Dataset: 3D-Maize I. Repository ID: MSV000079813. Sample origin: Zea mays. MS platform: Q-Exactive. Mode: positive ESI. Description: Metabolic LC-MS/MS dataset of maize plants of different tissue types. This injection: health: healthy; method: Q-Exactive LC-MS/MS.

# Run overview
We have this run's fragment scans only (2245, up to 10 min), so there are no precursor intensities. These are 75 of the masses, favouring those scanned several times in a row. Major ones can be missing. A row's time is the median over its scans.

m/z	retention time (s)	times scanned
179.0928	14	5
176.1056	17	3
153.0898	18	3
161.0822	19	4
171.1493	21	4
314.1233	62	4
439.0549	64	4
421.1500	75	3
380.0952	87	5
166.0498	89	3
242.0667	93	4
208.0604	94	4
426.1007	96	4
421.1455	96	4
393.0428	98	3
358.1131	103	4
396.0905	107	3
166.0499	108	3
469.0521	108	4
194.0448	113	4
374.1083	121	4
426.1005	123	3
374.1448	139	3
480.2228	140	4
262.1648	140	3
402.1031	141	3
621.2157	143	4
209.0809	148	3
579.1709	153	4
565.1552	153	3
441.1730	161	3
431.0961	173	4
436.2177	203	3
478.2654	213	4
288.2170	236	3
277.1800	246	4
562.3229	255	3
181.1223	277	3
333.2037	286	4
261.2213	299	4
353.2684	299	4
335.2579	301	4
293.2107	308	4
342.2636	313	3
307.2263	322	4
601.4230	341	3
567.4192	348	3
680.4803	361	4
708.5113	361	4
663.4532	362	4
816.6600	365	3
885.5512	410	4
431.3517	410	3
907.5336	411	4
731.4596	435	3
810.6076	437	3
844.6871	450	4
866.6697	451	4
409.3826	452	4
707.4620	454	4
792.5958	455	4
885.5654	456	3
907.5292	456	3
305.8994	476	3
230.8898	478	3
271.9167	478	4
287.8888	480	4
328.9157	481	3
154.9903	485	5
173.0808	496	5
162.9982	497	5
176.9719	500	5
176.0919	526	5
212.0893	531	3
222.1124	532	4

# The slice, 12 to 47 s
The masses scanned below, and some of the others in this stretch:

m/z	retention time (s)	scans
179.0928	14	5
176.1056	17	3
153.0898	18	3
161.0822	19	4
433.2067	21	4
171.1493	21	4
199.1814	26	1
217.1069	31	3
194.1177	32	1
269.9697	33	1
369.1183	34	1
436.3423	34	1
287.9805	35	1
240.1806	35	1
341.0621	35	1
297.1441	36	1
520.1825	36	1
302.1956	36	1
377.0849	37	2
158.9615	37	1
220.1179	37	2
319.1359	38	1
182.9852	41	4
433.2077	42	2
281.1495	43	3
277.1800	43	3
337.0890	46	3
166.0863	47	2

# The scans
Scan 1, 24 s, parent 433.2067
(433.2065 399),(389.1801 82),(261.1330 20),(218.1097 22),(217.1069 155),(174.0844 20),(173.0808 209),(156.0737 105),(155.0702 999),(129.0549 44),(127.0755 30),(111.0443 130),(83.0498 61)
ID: [M+H]+ of C20H32O10; best candidate, uncertain: 1,4,7,14,17,20-hexaoxacyclohexacosane-8,13,21,26-tetrone, O=C1CCCCC(=O)OCCOCCOC(=O)CCCCC(=O)OCCOCCO1. Likely class: Carboxylic acids and derivatives.
Annotated peaks: 83.0498 C5H7O+; 111.0443 C6H7O2+; 129.0549 C6H9O3+; 155.0702 C8H11O3+; 173.0808 C8H13O4+; 217.1069 C10H17O5+; 389.1801 C18H29O9+ (C2H4O lost); 433.2065 C20H33O10+ (precursor)
Possible structures for C20H32O10 [M+H]+ (probability): 1,4,7,14,17,20-hexaoxacyclohexacosane-8,13,21,26-tetrone, O=C1CCCCC(=O)OCCOCCOC(=O)CCCCC(=O)OCCOCCO1, p=0.67; not listed, p=0.33

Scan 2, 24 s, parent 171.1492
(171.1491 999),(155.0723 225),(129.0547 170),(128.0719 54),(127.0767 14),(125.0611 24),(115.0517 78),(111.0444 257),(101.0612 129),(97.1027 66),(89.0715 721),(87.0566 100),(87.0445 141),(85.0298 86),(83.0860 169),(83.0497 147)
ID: Ion formula probably C9H19N2O+.

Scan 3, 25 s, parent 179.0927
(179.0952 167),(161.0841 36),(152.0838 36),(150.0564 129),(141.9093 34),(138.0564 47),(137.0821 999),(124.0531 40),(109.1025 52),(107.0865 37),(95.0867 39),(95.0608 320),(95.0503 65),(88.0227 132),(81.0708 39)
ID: Ion formula probably C8H11N4O+.
Annotated peaks: 95.0503 C6H7O+ (C2H4N4 lost); 95.0608 C5H7N2+ (C3H4N2O lost); 137.0821 C6H9N4+ (C2H2O lost); 179.0952 C8H11N4O+ (precursor)

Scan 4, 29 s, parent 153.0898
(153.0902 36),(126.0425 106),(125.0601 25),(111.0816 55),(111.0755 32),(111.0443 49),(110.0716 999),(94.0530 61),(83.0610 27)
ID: Likely inorganic or metal-containing ion. This scan alone may not settle the call.

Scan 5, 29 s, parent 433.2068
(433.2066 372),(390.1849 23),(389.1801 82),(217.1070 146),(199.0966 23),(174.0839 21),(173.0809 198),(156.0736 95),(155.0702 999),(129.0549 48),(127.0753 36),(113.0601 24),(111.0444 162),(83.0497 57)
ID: [M+H]+ of C20H32O10; best candidate, uncertain: 1,4,7,14,17,20-hexaoxacyclohexacosane-8,13,21,26-tetrone, O=C1CCCCC(=O)OCCOCCOC(=O)CCCCC(=O)OCCOCCO1. Likely class: Carboxylic acids and derivatives.
Annotated peaks: 83.0497 C5H7O+; 111.0444 C6H7O2+; 129.0549 C6H9O3+; 155.0702 C8H11O3+; 173.0809 C8H13O4+; 217.1070 C10H17O5+; 389.1801 C18H29O9+ (C2H4O lost); 433.2066 C20H33O10+ (precursor)
Possible structures for C20H32O10 [M+H]+ (probability): 1,4,7,14,17,20-hexaoxacyclohexacosane-8,13,21,26-tetrone, O=C1CCCCC(=O)OCCOCCOC(=O)CCCCC(=O)OCCOCCO1, p=0.67; not listed, p=0.33

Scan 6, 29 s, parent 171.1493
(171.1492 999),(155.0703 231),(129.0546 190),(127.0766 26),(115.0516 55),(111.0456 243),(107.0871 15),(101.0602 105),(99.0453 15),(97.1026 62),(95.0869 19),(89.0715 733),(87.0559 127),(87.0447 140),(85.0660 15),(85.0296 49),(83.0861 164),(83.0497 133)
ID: Ion formula probably C9H19N2O+.
Annotated peaks: 83.0497 C5H7O+ (C4H12N2 lost); 83.0861 C6H11+ (C3H8N2O lost); 87.0559 C3H7N2O+ (C6H12 lost); 89.0715 C3H9N2O+ (C6H10 lost); 171.1492 C9H19N2O+ (precursor)
Possible structures for C9H18N2O [M+H]+ (probability): 2-amino-N-cyclohexylpropanamide, CC(N)C(=O)NC1CCCCC1, p=0.08; 3-Cyclohexyl-1,1-dimethylurea, CN(C)C(=O)NC1CCCCC1, p=0.06; not listed, p=0.86

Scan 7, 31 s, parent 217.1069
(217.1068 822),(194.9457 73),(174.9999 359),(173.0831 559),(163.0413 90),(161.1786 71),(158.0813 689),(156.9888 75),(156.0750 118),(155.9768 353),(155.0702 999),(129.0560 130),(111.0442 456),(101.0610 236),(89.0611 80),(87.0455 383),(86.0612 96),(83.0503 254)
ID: The ion is C10H17O5+. This scan alone may not settle the call.

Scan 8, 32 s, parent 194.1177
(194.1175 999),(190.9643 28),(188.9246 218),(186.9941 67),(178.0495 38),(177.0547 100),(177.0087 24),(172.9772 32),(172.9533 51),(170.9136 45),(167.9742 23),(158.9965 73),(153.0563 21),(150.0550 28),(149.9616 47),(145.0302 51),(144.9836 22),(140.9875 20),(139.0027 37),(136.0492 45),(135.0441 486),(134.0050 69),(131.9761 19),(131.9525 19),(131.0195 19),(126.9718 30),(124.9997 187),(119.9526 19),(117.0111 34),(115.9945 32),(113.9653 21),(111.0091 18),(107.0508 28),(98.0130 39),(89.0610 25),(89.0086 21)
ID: The ion is C11H16NO2+.

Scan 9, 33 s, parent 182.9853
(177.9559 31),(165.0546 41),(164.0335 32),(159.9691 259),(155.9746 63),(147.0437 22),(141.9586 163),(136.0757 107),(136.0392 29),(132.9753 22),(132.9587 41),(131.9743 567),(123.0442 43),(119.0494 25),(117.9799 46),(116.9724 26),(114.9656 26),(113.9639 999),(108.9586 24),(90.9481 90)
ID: Likely inorganic or metal-containing ion.

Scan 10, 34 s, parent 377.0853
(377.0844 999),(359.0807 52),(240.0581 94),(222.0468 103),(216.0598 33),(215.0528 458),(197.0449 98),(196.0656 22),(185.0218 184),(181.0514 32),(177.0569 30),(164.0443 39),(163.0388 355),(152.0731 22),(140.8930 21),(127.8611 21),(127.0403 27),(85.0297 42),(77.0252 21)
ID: Ion formula probably C16H18NaO9+.
Annotated peaks: 163.0388 C9H7O3+; 185.0218 C9H6NaO3+ (C7H12O6 lost); 197.0449 C9H9O5+ (C7H9NaO4 lost); 215.0528 C7H12NaO6+ (C9H6O3 lost); 377.0844 C16H18NaO9+ (precursor)
Possible structures for C16H18O9 [M+Na]+ (probability): Chlorogenic Acid, O=C(C=Cc1ccc(O)c(O)c1)OC1CC(O)(C(=O)O)CC(O)C1O, p=0.08; O=C(C=Cc1ccc(O)c(O)c1)OC1CC(O)C(C(=O)O)C(O)C1O, p=0.06; O=C(C=Cc1ccc(O)c(O)c1)OC1CC(O)CC(O)(C(=O)O)C1O, p=0.05; 1-Caffeoylquinic acid, O=C(C=Cc1ccc(O)c(O)c1)OC1(C(=O)O)CC(O)C(O)C(O)C1, p=0.05; CC1OC(O)(C(=O)O)CC(OC(=O)C=Cc2ccc(O)c(O)c2)C1O, p=0.04; not listed, p=0.72

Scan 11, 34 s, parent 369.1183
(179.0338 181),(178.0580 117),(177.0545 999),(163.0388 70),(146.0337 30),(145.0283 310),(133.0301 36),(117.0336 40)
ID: [M+H]+ of C17H20O9; best candidate, uncertain: 3-O-Feruloylquinic acid, COc1cc(C=CC(=O)OC2CC(O)(C(=O)O)CC(O)C2O)ccc1O. Likely class: Organooxygen compounds.
Annotated peaks: 117.0336 C8H5O+; 145.0283 C9H5O2+; 163.0388 C9H7O3+; 177.0545 C10H9O3+ (C7H12O6 lost); 179.0338 C9H7O4+ (C8H14O5 lost)
Possible structures for C17H20O9 [M+H]+ (probability): 3-O-Feruloylquinic acid, COc1cc(C=CC(=O)OC2CC(O)(C(=O)O)CC(O)C2O)ccc1O, p=0.68; COc1ccc(C=CC(=O)OC2CC(O)(C(=O)O)CC(O)C2O)cc1O, p=0.08; 4-Feruloylquinic acid, COc1cc(C=CC(=O)OC2C(O)CC(O)(C(=O)O)CC2O)ccc1O, p=0.04; not listed, p=0.20

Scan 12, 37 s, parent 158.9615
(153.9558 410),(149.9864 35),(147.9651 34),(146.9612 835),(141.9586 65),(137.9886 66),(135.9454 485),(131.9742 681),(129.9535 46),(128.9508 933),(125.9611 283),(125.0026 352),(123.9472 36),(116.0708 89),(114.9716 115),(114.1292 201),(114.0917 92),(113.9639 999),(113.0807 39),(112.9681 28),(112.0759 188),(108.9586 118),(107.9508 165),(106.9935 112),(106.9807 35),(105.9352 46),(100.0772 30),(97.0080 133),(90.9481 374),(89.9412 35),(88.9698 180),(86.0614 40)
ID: Likely salt cluster ion.

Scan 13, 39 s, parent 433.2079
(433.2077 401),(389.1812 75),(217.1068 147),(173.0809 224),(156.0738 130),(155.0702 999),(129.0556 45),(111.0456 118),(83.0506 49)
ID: [M+H]+ of C20H32O10; best candidate, uncertain: 1,4,7,14,17,20-hexaoxacyclohexacosane-8,13,21,26-tetrone, O=C1CCCCC(=O)OCCOCCOC(=O)CCCCC(=O)OCCOCCO1. Likely class: Carboxylic acids and derivatives.
Annotated peaks: 129.0556 C6H9O3+; 155.0702 C8H11O3+; 173.0809 C8H13O4+; 217.1068 C10H17O5+; 389.1812 C18H29O9+ (C2H4O lost); 433.2077 C20H33O10+ (precursor)
Possible structures for C20H32O10 [M+H]+ (probability): 1,4,7,14,17,20-hexaoxacyclohexacosane-8,13,21,26-tetrone, O=C1CCCCC(=O)OCCOCCOC(=O)CCCCC(=O)OCCOCCO1, p=0.67; not listed, p=0.33

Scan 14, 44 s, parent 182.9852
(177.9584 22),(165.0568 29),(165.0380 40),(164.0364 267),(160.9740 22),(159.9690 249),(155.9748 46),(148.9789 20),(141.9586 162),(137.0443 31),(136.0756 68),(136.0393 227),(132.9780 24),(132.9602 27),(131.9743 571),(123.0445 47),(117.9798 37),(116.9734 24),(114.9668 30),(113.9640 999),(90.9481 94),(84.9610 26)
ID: Likely inorganic or metal-containing ion.

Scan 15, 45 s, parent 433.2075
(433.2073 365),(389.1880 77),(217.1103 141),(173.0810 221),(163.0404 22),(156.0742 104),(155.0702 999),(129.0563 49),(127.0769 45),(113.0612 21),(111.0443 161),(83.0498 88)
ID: [2M+H]+ of C10H16O5; best candidate, uncertain: Lactone G (AA-DEG), O=C1CCCCC(=O)OCCOCCO1. This ion alone may not settle the call.
Annotated peaks: 83.0498 C5H7O+; 111.0443 C6H7O2+; 155.0702 C8H11O3+; 173.0810 C8H13O4+; 433.2073 C20H33O10+ (precursor)

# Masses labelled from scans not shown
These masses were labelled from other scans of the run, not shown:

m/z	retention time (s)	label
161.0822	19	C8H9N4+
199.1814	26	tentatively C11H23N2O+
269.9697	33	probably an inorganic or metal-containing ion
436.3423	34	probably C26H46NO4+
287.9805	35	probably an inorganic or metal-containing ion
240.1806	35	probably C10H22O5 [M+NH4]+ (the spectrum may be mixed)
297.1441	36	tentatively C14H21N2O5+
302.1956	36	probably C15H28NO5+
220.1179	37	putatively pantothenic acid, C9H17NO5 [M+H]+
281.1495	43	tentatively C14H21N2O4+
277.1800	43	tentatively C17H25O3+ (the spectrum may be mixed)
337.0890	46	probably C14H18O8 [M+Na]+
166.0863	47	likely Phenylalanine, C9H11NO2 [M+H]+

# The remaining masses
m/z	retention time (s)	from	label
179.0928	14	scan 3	tentatively C8H11N4O+
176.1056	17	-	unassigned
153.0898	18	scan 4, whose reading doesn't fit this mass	unassigned
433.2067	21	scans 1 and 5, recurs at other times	tentatively 1,4,7,14,17,20-hexaoxacyclohexacosane-8,13,21,26-tetrone, C20H32O10 [M+H]+, usually a lab contaminant (perhaps background, or a peak's tail)
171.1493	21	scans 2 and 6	tentatively C9H19N2O+
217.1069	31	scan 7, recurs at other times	probably C10H17O5+ (perhaps background, or a peak's tail)
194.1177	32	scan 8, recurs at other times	probably C11H16NO2+ (perhaps background, or a peak's tail)
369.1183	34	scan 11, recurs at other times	tentatively 3-O-Feruloylquinic acid, C17H20O9 [M+H]+ (perhaps background, or a peak's tail)
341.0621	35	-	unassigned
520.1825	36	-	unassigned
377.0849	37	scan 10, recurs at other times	tentatively C16H18NaO9+ (perhaps background, or a peak's tail)
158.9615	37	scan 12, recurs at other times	probably a salt cluster ion (perhaps background, or a peak's tail)
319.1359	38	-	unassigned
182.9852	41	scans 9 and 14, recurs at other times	probably an inorganic or metal-containing ion (perhaps background, or a peak's tail)
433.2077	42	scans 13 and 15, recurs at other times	tentatively 1,4,7,14,17,20-hexaoxacyclohexacosane-8,13,21,26-tetrone, C20H32O10 [M+H]+, usually a lab contaminant (perhaps background, or a peak's tail)